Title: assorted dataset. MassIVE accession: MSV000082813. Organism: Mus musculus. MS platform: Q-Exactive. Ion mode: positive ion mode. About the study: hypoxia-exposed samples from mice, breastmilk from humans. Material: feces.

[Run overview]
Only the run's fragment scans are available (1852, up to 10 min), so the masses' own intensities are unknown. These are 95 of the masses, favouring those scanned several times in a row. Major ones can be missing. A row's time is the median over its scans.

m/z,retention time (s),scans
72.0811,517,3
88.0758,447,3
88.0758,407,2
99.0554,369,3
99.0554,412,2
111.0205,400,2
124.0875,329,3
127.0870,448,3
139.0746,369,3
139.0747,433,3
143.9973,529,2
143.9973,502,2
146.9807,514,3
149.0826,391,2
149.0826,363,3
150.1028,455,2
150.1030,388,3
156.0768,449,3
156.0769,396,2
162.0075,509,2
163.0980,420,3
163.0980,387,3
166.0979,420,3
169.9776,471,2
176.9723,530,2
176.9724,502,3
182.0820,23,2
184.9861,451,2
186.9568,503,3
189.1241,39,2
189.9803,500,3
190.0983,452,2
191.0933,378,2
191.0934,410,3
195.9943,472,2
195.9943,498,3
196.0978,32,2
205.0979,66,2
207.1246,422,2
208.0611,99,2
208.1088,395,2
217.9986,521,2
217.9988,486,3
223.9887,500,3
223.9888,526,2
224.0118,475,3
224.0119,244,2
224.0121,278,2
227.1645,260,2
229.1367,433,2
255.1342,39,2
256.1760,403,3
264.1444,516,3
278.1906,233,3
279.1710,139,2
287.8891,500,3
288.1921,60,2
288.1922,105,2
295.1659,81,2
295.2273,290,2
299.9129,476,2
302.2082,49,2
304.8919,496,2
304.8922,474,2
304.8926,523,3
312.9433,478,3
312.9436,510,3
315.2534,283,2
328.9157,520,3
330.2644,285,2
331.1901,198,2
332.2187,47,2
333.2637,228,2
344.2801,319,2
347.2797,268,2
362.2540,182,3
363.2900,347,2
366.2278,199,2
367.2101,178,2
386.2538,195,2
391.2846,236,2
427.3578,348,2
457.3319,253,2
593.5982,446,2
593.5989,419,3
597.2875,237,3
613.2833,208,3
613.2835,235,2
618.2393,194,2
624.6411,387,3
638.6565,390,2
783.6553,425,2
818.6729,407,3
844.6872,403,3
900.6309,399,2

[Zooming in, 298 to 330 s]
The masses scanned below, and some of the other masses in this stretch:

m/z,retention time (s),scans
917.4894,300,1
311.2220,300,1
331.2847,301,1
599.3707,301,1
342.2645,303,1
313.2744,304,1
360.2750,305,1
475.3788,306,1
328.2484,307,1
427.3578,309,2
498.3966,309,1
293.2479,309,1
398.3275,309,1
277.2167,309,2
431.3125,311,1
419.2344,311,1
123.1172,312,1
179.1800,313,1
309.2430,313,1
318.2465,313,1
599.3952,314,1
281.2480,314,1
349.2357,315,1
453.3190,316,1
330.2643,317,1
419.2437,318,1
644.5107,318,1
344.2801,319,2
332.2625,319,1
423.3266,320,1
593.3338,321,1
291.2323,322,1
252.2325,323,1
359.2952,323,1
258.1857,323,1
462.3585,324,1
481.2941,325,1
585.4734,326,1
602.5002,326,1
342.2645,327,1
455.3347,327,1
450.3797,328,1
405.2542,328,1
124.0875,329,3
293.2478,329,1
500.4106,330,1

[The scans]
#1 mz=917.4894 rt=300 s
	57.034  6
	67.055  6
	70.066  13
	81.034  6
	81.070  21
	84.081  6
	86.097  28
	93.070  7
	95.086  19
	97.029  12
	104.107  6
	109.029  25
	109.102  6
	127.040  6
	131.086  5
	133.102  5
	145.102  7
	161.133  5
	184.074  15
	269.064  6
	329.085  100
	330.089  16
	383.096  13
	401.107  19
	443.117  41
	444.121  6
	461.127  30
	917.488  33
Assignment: By mass alone: 161.133 C12H17+, 145.102 C11H13+, 133.102 C10H13+, 131.086 C10H11+, 127.040 C6H7O3+, 109.102 C8H13+, 109.029 C6H5O2+, 104.107 C5H14NO+, 97.029 C5H5O2+, 95.086 C7H11+, 93.070 C7H9+, 86.097 C5H12N+, 84.081 C5H10N+, 81.070 C6H9+, 81.034 C5H5O+, 70.066 C4H8N+, 67.055 C5H7+, 57.034 C3H5O+. No confident formula. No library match.

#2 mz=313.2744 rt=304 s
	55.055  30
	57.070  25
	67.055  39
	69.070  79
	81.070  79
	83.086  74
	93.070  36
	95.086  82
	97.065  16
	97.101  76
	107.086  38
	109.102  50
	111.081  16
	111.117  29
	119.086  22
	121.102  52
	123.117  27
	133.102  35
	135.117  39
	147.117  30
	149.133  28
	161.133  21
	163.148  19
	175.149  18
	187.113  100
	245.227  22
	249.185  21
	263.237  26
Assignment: The ion is C19H37O3+. Class: Fatty Acyls.
Assigned peaks:
- 263.237 C18H31O+
- 245.227 C18H29+
- 163.148 C12H19+
- 161.133 C12H17+
- 149.133 C11H17+
- 147.117 C11H15+
- 135.117 C10H15+
- 133.102 C10H13+
- 123.117 C9H15+
- 121.102 C9H13+
- 119.086 C9H11+
- 111.117 C8H15+
- 111.081 C7H11O+
- 109.102 C8H13+
- 107.086 C8H11+
- 97.101 C7H13+
- 97.065 C6H9O+
- 95.086 C7H11+
- 93.070 C7H9+
- 83.086 C6H11+
- 81.070 C6H9+
- 69.070 C5H9+
- 67.055 C5H7+
- 57.070 C4H9+
- 55.055 C4H7+

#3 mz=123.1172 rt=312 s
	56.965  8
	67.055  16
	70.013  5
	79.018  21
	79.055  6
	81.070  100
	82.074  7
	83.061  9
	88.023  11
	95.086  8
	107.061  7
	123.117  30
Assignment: The ion is C9H15+.
Assigned peaks:
- 123.117 precursor
- 95.086 C7H11+ (C2H4 lost)
- 81.070 C6H9+ (C3H6 lost)
- 79.055 C6H7+ (C3H8 lost)
- 67.055 C5H7+ (C4H8 lost)

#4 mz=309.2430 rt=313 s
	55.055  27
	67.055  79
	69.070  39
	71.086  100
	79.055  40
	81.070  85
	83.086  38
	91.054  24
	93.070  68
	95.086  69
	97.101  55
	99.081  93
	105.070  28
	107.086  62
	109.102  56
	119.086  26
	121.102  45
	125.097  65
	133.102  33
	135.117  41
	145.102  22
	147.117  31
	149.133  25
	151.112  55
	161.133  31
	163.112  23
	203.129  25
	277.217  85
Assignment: The ion is C19H33O3+. Class: Fatty Acyls.
Assigned peaks:
- 277.217 C18H29O2+ (CH4O lost)
- 163.112 C11H15O+
- 161.133 C12H17+
- 151.112 C10H15O+
- 149.133 C11H17+
- 147.117 C11H15+
- 145.102 C11H13+
- 135.117 C10H15+
- 133.102 C10H13+
- 125.097 C8H13O+
- 121.102 C9H13+
- 119.086 C9H11+
- 109.102 C8H13+
- 107.086 C8H11+
- 105.070 C8H9+
- 99.081 C6H11O+
- 97.101 C7H13+
- 95.086 C7H11+
- 93.070 C7H9+
- 91.054 C7H7+
- 83.086 C6H11+
- 81.070 C6H9+
- 79.055 C6H7+
- 71.086 C5H11+
- 69.070 C5H9+
- 67.055 C5H7+
- 55.055 C4H7+

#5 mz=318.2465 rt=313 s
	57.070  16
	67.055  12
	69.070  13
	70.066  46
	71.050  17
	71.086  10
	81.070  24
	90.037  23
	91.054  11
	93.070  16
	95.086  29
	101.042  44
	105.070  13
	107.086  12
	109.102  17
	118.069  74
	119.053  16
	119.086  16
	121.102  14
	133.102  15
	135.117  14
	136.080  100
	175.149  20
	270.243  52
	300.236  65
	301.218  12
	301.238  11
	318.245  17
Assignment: Likely formula C17H35NO2S ([M+H]+, ion C17H36NO2S+).
Possible structures for C17H35NO2S [M+H]+ (probability):
- N-(1-hydroxy-4-methylsulfanylbutan-2-yl)dodecanamide, CCCCCCCCCCCC(=O)NC(CO)CCSC: 0.23
- none of these: 0.77
Assigned peaks:
- 318.245 precursor
- 300.236 C17H34NOS+ (H2O lost)
- 270.243 C16H32NO2+ (CH4S lost)
- 136.080 C5H14NOS+
- 135.117 C10H15+
- 133.102 C10H13+
- 121.102 C9H13+
- 119.086 C9H11+
- 119.053 C5H11OS+
- 118.069 C5H12NS+
- 109.102 C8H13+
- 107.086 C8H11+
- 105.070 C8H9+
- 101.042 C5H9S+
- 95.086 C7H11+
- 93.070 C7H9+
- 91.054 C7H7+
- 90.037 C3H8NS+
- 81.070 C6H9+
- 71.086 C5H11+
- 71.050 C4H7O+
- 70.066 C4H8N+
- 69.070 C5H9+
- 67.055 C5H7+
- 57.070 C4H9+

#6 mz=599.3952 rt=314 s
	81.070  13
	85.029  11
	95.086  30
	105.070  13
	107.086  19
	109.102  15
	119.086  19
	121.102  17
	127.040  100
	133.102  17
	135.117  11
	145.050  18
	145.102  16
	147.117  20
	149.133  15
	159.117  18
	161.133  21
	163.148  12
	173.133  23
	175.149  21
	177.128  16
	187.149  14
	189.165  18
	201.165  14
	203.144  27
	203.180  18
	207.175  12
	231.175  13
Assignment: Likely formula C36H54O7 ([M+H]+, ion C36H55O7+).
Assigned peaks:
- 231.175 C16H23O+
- 207.175 C14H23O+
- 203.180 C15H23+
- 203.144 C14H19O+
- 201.165 C15H21+
- 189.165 C14H21+
- 187.149 C14H19+
- 177.128 C12H17O+
- 175.149 C13H19+
- 173.133 C13H17+
- 163.148 C12H19+
- 161.133 C12H17+
- 159.117 C12H15+
- 149.133 C11H17+
- 147.117 C11H15+
- 145.102 C11H13+
- 145.050 C6H9O4+
- 135.117 C10H15+
- 133.102 C10H13+
- 127.040 C6H7O3+
- 121.102 C9H13+
- 119.086 C9H11+
- 109.102 C8H13+
- 107.086 C8H11+
- 105.070 C8H9+
- 95.086 C7H11+
- 85.029 C4H5O2+
- 81.070 C6H9+

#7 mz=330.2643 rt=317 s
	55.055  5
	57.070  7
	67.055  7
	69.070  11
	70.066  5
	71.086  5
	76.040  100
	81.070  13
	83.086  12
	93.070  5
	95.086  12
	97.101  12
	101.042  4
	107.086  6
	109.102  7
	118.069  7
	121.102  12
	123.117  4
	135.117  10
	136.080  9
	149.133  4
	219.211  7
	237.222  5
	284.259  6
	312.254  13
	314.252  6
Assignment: [M+H]+, C18H35NO4, CCCCCCCCCCCCCC(O)CC(=O)NCC(=O)O, 3-hydroxyhexadecanoyl glycine [level 2] Chain isomers are possible.
Assigned peaks:
- 312.254 C18H34NO3+ (H2O lost)
- 237.222 C16H29O+ (C2H7NO3 lost)
- 219.211 C16H27+
- 149.133 C11H17+
- 135.117 C10H15+
- 123.117 C9H15+
- 121.102 C9H13+
- 109.102 C8H13+
- 107.086 C8H11+
- 97.101 C7H13+
- 95.086 C7H11+
- 93.070 C7H9+
- 83.086 C6H11+
- 81.070 C6H9+
- 76.040 C2H6NO2+
- 71.086 C5H11+
- 69.070 C5H9+
- 67.055 C5H7+
- 57.070 C4H9+
- 55.055 C4H7+

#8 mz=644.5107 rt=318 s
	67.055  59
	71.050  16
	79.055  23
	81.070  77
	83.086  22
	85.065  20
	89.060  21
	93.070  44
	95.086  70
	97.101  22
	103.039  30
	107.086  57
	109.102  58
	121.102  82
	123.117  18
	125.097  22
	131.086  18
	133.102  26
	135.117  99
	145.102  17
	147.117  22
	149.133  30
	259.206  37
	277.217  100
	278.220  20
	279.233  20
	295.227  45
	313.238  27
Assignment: Likely formula C36H66O8 ([M+NH4]+, ion C36H70NO8+). Class: Fatty Acyls.
Assigned peaks:
- 313.238 C18H33O4+
- 295.227 C18H31O3+
- 279.233 C18H31O2+
- 277.217 C18H29O2+
- 259.206 C18H27O+
- 149.133 C11H17+
- 147.117 C11H15+
- 145.102 C11H13+
- 135.117 C10H15+
- 133.102 C10H13+
- 131.086 C10H11+
- 125.097 C8H13O+
- 123.117 C9H15+
- 121.102 C9H13+
- 109.102 C8H13+
- 107.086 C8H11+
- 103.039 C4H7O3+
- 97.101 C7H13+
- 95.086 C7H11+
- 93.070 C7H9+
- 85.065 C5H9O+
- 83.086 C6H11+
- 81.070 C6H9+
- 79.055 C6H7+
- 71.050 C4H7O+
- 67.055 C5H7+

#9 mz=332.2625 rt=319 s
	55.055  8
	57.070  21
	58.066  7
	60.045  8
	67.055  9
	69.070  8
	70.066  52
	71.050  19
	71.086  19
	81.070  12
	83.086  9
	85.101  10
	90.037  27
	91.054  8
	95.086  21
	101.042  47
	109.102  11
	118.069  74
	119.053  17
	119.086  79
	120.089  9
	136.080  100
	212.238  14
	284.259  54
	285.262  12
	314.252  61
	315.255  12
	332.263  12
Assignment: Likely formula C18H37NO2S ([M+H]+, ion C18H38NO2S+).
Assigned peaks:
- 332.263 precursor
- 314.252 C18H36NOS+ (H2O lost)
- 284.259 C17H34NO2+ (CH4S lost)
- 212.238 C14H30N+
- 136.080 C5H14NOS+
- 119.086 C9H11+
- 119.053 C5H11OS+
- 118.069 C5H12NS+
- 109.102 C8H13+
- 101.042 C5H9S+
- 95.086 C7H11+
- 91.054 C7H7+
- 90.037 C3H8NS+
- 85.101 C6H13+
- 83.086 C6H11+
- 81.070 C6H9+
- 71.086 C5H11+
- 71.050 C4H7O+
- 70.066 C4H8N+
- 69.070 C5H9+
- 67.055 C5H7+
- 60.045 C2H6NO+
- 58.066 C3H8N+
- 57.070 C4H9+
- 55.055 C4H7+

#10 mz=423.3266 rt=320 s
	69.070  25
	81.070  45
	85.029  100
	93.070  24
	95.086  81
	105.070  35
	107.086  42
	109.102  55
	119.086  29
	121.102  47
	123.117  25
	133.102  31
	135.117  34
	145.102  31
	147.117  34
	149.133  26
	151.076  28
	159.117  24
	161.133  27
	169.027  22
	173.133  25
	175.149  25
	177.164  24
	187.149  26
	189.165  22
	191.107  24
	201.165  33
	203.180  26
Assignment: By mass alone: 173.133 C13H17+, 161.133 C12H17+, 159.117 C12H15+, 149.133 C11H17+, 147.117 C11H15+, 145.102 C11H13+, 135.117 C10H15+, 133.102 C10H13+, 123.117 C9H15+, 121.102 C9H13+, 119.086 C9H11+, 109.102 C8H13+, 107.086 C8H11+, 105.070 C8H9+, 95.086 C7H11+, 93.070 C7H9+, 85.029 C4H5O2+, 81.070 C6H9+, 69.070 C5H9+. No confident formula. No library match.

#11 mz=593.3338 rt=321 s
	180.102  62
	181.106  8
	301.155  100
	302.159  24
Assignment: The ion is C33H45N4O6+. Class: Tetrapyrroles and derivatives.
Assigned peaks:
- 301.155 C17H21N2O3+
- 180.102 C10H14NO2+

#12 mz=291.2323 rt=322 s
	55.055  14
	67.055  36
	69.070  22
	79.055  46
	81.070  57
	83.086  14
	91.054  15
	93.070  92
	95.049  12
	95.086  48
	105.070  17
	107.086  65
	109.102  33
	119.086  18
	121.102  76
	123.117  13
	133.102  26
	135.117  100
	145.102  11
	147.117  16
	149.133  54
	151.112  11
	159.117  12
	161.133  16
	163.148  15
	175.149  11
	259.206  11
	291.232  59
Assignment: The ion is C19H31O2+. Class: Fatty Acyls.
Assigned peaks:
- 291.232 precursor
- 259.206 C18H27O+ (CH4O lost)
- 175.149 C13H19+
- 163.148 C12H19+
- 161.133 C12H17+
- 159.117 C12H15+
- 151.112 C10H15O+
- 149.133 C11H17+
- 147.117 C11H15+
- 145.102 C11H13+
- 135.117 C10H15+
- 133.102 C10H13+
- 123.117 C9H15+
- 121.102 C9H13+
- 119.086 C9H11+
- 109.102 C8H13+
- 107.086 C8H11+
- 105.070 C8H9+
- 95.086 C7H11+
- 95.049 C6H7O+
- 93.070 C7H9+
- 91.054 C7H7+
- 83.086 C6H11+
- 81.070 C6H9+
- 79.055 C6H7+
- 69.070 C5H9+
- 67.055 C5H7+
- 55.055 C4H7+

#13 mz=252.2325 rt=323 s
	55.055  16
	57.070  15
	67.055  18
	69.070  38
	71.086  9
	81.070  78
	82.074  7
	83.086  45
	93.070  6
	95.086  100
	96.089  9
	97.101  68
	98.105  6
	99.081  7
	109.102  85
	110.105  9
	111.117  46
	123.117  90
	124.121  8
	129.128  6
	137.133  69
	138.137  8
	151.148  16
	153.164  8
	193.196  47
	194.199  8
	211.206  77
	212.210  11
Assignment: The ion is C16H30NO+.
Assigned peaks:
- 211.206 C14H27O+ (C2H3N lost)
- 193.196 C14H25+ (C2H5NO lost)
- 153.164 C11H21+ (C5H9NO lost)
- 151.148 C11H19+
- 137.133 C10H17+
- 129.128 C8H17O+
- 123.117 C9H15+
- 111.117 C8H15+
- 109.102 C8H13+
- 99.081 C6H11O+
- 97.101 C7H13+
- 95.086 C7H11+
- 93.070 C7H9+
- 83.086 C6H11+
- 81.070 C6H9+
- 71.086 C5H11+
- 69.070 C5H9+
- 67.055 C5H7+
- 57.070 C4H9+
- 55.055 C4H7+

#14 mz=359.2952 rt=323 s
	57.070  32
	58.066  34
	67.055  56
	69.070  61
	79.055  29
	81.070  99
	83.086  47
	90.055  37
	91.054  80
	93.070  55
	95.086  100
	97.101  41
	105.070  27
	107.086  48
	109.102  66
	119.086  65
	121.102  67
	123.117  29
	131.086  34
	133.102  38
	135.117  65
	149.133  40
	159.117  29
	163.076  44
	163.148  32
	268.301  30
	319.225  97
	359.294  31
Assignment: The ion is C24H39O2+.
Assigned peaks:
- 359.294 precursor
- 163.148 C12H19+
- 163.076 C10H11O2+
- 159.117 C12H15+
- 149.133 C11H17+
- 135.117 C10H15+
- 133.102 C10H13+
- 131.086 C10H11+
- 123.117 C9H15+
- 121.102 C9H13+
- 119.086 C9H11+
- 109.102 C8H13+
- 107.086 C8H11+
- 105.070 C8H9+
- 97.101 C7H13+
- 95.086 C7H11+
- 93.070 C7H9+
- 91.054 C7H7+
- 83.086 C6H11+
- 81.070 C6H9+
- 79.055 C6H7+
- 69.070 C5H9+
- 67.055 C5H7+
- 57.070 C4H9+

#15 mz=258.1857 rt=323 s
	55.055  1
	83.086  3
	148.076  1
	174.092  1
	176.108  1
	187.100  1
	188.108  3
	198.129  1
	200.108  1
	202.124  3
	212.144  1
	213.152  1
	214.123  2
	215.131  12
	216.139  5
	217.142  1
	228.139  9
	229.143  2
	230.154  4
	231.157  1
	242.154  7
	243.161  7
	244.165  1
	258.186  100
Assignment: The ion is C17H24NO+.
Assigned peaks:
- 258.186 precursor
- 242.154 C16H20NO+ (CH4 lost)
- 230.154 C15H20NO+ (C2H4 lost)
- 228.139 C15H18NO+ (C2H6 lost)
- 216.139 C14H18NO+ (C3H6 lost)
- 215.131 C14H17NO+•
- 214.123 C14H16NO+ (C3H8 lost)
- 212.144 C15H18N+ (C2H6O lost)
- 202.124 C13H16NO+ (C4H8 lost)
- 200.108 C13H14NO+ (C4H10 lost)
- 198.129 C14H16N+ (C3H8O lost)
- 188.108 C12H14NO+ (C5H10 lost)
- 176.108 C11H14NO+ (C6H10 lost)
- 174.092 C11H12NO+ (C6H12 lost)
- 148.076 C9H10NO+
- 83.086 C6H11+
- 55.055 C4H7+

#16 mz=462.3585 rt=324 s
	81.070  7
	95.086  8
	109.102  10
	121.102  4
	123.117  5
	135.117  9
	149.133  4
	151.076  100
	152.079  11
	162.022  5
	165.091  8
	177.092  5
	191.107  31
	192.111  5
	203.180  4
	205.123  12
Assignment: Likely formula C28H44O4 ([M+NH4]+, ion C28H48NO4+).
Assigned peaks:
- 205.123 C13H17O2+
- 203.180 C15H23+
- 191.107 C12H15O2+
- 177.092 C11H13O2+
- 165.091 C10H13O2+
- 151.076 C9H11O2+
- 149.133 C11H17+
- 135.117 C10H15+
- 123.117 C9H15+
- 121.102 C9H13+
- 109.102 C8H13+
- 95.086 C7H11+
- 81.070 C6H9+

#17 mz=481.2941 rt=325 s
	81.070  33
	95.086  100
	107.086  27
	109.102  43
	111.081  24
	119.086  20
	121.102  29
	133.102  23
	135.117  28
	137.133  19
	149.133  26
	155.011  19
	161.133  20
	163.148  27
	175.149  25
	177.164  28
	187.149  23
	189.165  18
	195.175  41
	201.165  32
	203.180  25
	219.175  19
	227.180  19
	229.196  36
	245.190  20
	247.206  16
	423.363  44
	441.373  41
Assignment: Best ion formula, uncertain: C23H46O8P+. This scan alone may not settle the call.
Assigned peaks:
- 247.206 C17H27O+
- 245.190 C17H25O+
- 229.196 C17H25+
- 227.180 C17H23+
- 219.175 C15H23O+
- 203.180 C15H23+
- 201.165 C15H21+
- 195.175 C13H23O+
- 189.165 C14H21+
- 187.149 C14H19+
- 177.164 C13H21+
- 175.149 C13H19+
- 163.148 C12H19+
- 161.133 C12H17+
- 155.011 C3H8O5P+
- 149.133 C11H17+
- 137.133 C10H17+
- 135.117 C10H15+
- 133.102 C10H13+
- 121.102 C9H13+
- 119.086 C9H11+
- 111.081 C7H11O+
- 109.102 C8H13+
- 107.086 C8H11+
- 95.086 C7H11+
- 81.070 C6H9+

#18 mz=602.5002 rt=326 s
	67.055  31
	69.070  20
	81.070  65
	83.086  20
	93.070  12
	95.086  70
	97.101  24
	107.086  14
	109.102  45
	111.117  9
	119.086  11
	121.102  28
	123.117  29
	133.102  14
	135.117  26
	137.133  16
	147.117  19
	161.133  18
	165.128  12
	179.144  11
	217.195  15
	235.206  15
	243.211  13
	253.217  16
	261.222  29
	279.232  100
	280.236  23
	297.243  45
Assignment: The ion is C34H68NO7+.
Assigned peaks:
- 297.243 C18H33O3+
- 279.232 C18H31O2+
- 261.222 C18H29O+
- 253.217 C16H29O2+
- 243.211 C18H27+
- 235.206 C16H27O+
- 217.195 C16H25+
- 179.144 C12H19O+
- 165.128 C11H17O+
- 161.133 C12H17+
- 147.117 C11H15+
- 137.133 C10H17+
- 135.117 C10H15+
- 133.102 C10H13+
- 123.117 C9H15+
- 121.102 C9H13+
- 119.086 C9H11+
- 111.117 C8H15+
- 109.102 C8H13+
- 107.086 C8H11+
- 97.101 C7H13+
- 95.086 C7H11+
- 93.070 C7H9+
- 83.086 C6H11+
- 81.070 C6H9+
- 69.070 C5H9+
- 67.055 C5H7+

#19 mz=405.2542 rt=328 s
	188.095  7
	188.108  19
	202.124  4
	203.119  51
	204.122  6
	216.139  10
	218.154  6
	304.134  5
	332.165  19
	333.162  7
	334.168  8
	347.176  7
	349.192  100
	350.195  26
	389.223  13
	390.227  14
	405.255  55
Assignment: Formula C26H32N2O2 ([M+H]+), rings plus double bonds: 12. No structure assigned.
Assigned peaks:
- 405.255 precursor
- 389.223 C25H29N2O2+ (CH4 lost)
- 349.192 C22H25N2O2+ (C4H8 lost)
- 347.176 C22H23N2O2+ (C4H10 lost)
- 333.162 C21H21N2O2+ (C5H12 lost)
- 332.165 C22H22NO2+ (C4H11N lost)
- 304.134 C20H18NO2+
- 218.154 C14H20NO+
- 216.139 C14H18NO+
- 203.119 C12H15N2O+
- 202.124 C13H16NO+
- 188.108 C12H14NO+

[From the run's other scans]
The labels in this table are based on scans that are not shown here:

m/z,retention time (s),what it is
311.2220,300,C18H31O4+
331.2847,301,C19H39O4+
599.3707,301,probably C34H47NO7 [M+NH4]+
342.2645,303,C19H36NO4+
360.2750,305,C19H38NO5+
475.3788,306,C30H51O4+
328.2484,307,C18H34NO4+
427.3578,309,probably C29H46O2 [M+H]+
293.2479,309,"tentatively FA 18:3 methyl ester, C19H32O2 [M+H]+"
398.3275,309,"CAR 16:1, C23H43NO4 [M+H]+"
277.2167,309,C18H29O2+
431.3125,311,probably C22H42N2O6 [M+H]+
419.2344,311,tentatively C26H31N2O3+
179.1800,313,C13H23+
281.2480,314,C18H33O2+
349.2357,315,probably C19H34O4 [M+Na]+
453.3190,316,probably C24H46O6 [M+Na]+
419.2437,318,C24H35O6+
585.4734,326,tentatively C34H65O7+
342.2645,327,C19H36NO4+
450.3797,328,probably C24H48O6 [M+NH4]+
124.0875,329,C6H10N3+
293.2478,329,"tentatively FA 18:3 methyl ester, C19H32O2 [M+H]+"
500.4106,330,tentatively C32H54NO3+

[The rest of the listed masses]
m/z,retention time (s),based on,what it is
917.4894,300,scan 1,no label
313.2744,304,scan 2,C19H37O3+
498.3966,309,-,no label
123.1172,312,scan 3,C9H15+
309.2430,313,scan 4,C19H33O3+
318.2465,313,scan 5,probably C17H35NO2S [M+H]+
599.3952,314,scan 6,probably C36H54O7 [M+H]+
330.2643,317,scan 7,"putatively 3-hydroxyhexadecanoyl glycine or an isomer, C18H35NO4 [M+H]+"
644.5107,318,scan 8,probably C36H66O8 [M+NH4]+
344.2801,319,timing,probably [M+NH4]+ of the molecule that gives 349.2357 (C19H34O4)
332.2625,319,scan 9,probably C18H37NO2S [M+H]+
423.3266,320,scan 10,no label
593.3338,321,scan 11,C33H45N4O6+
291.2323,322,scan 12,C19H31O2+
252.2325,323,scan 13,C16H30NO+
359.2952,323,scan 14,C24H39O2+
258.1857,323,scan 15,C17H24NO+
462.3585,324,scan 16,probably C28H44O4 [M+NH4]+
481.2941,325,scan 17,tentatively C23H46O8P+
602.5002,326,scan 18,C34H68NO7+
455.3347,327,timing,probably [M+Na]+ of the molecule that gives 450.3797 (C24H48O6)
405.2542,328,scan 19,probably C26H32N2O2 [M+H]+

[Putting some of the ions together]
- At 315 s, 2 masses probably come from one molecule, C19H34O4: 349.2357 [M+Na]+ and 344.2801 [M+NH4]+.
- At 328 s, 2 masses probably come from one molecule, C24H48O6: 450.3797 [M+NH4]+ and 455.3347 [M+Na]+.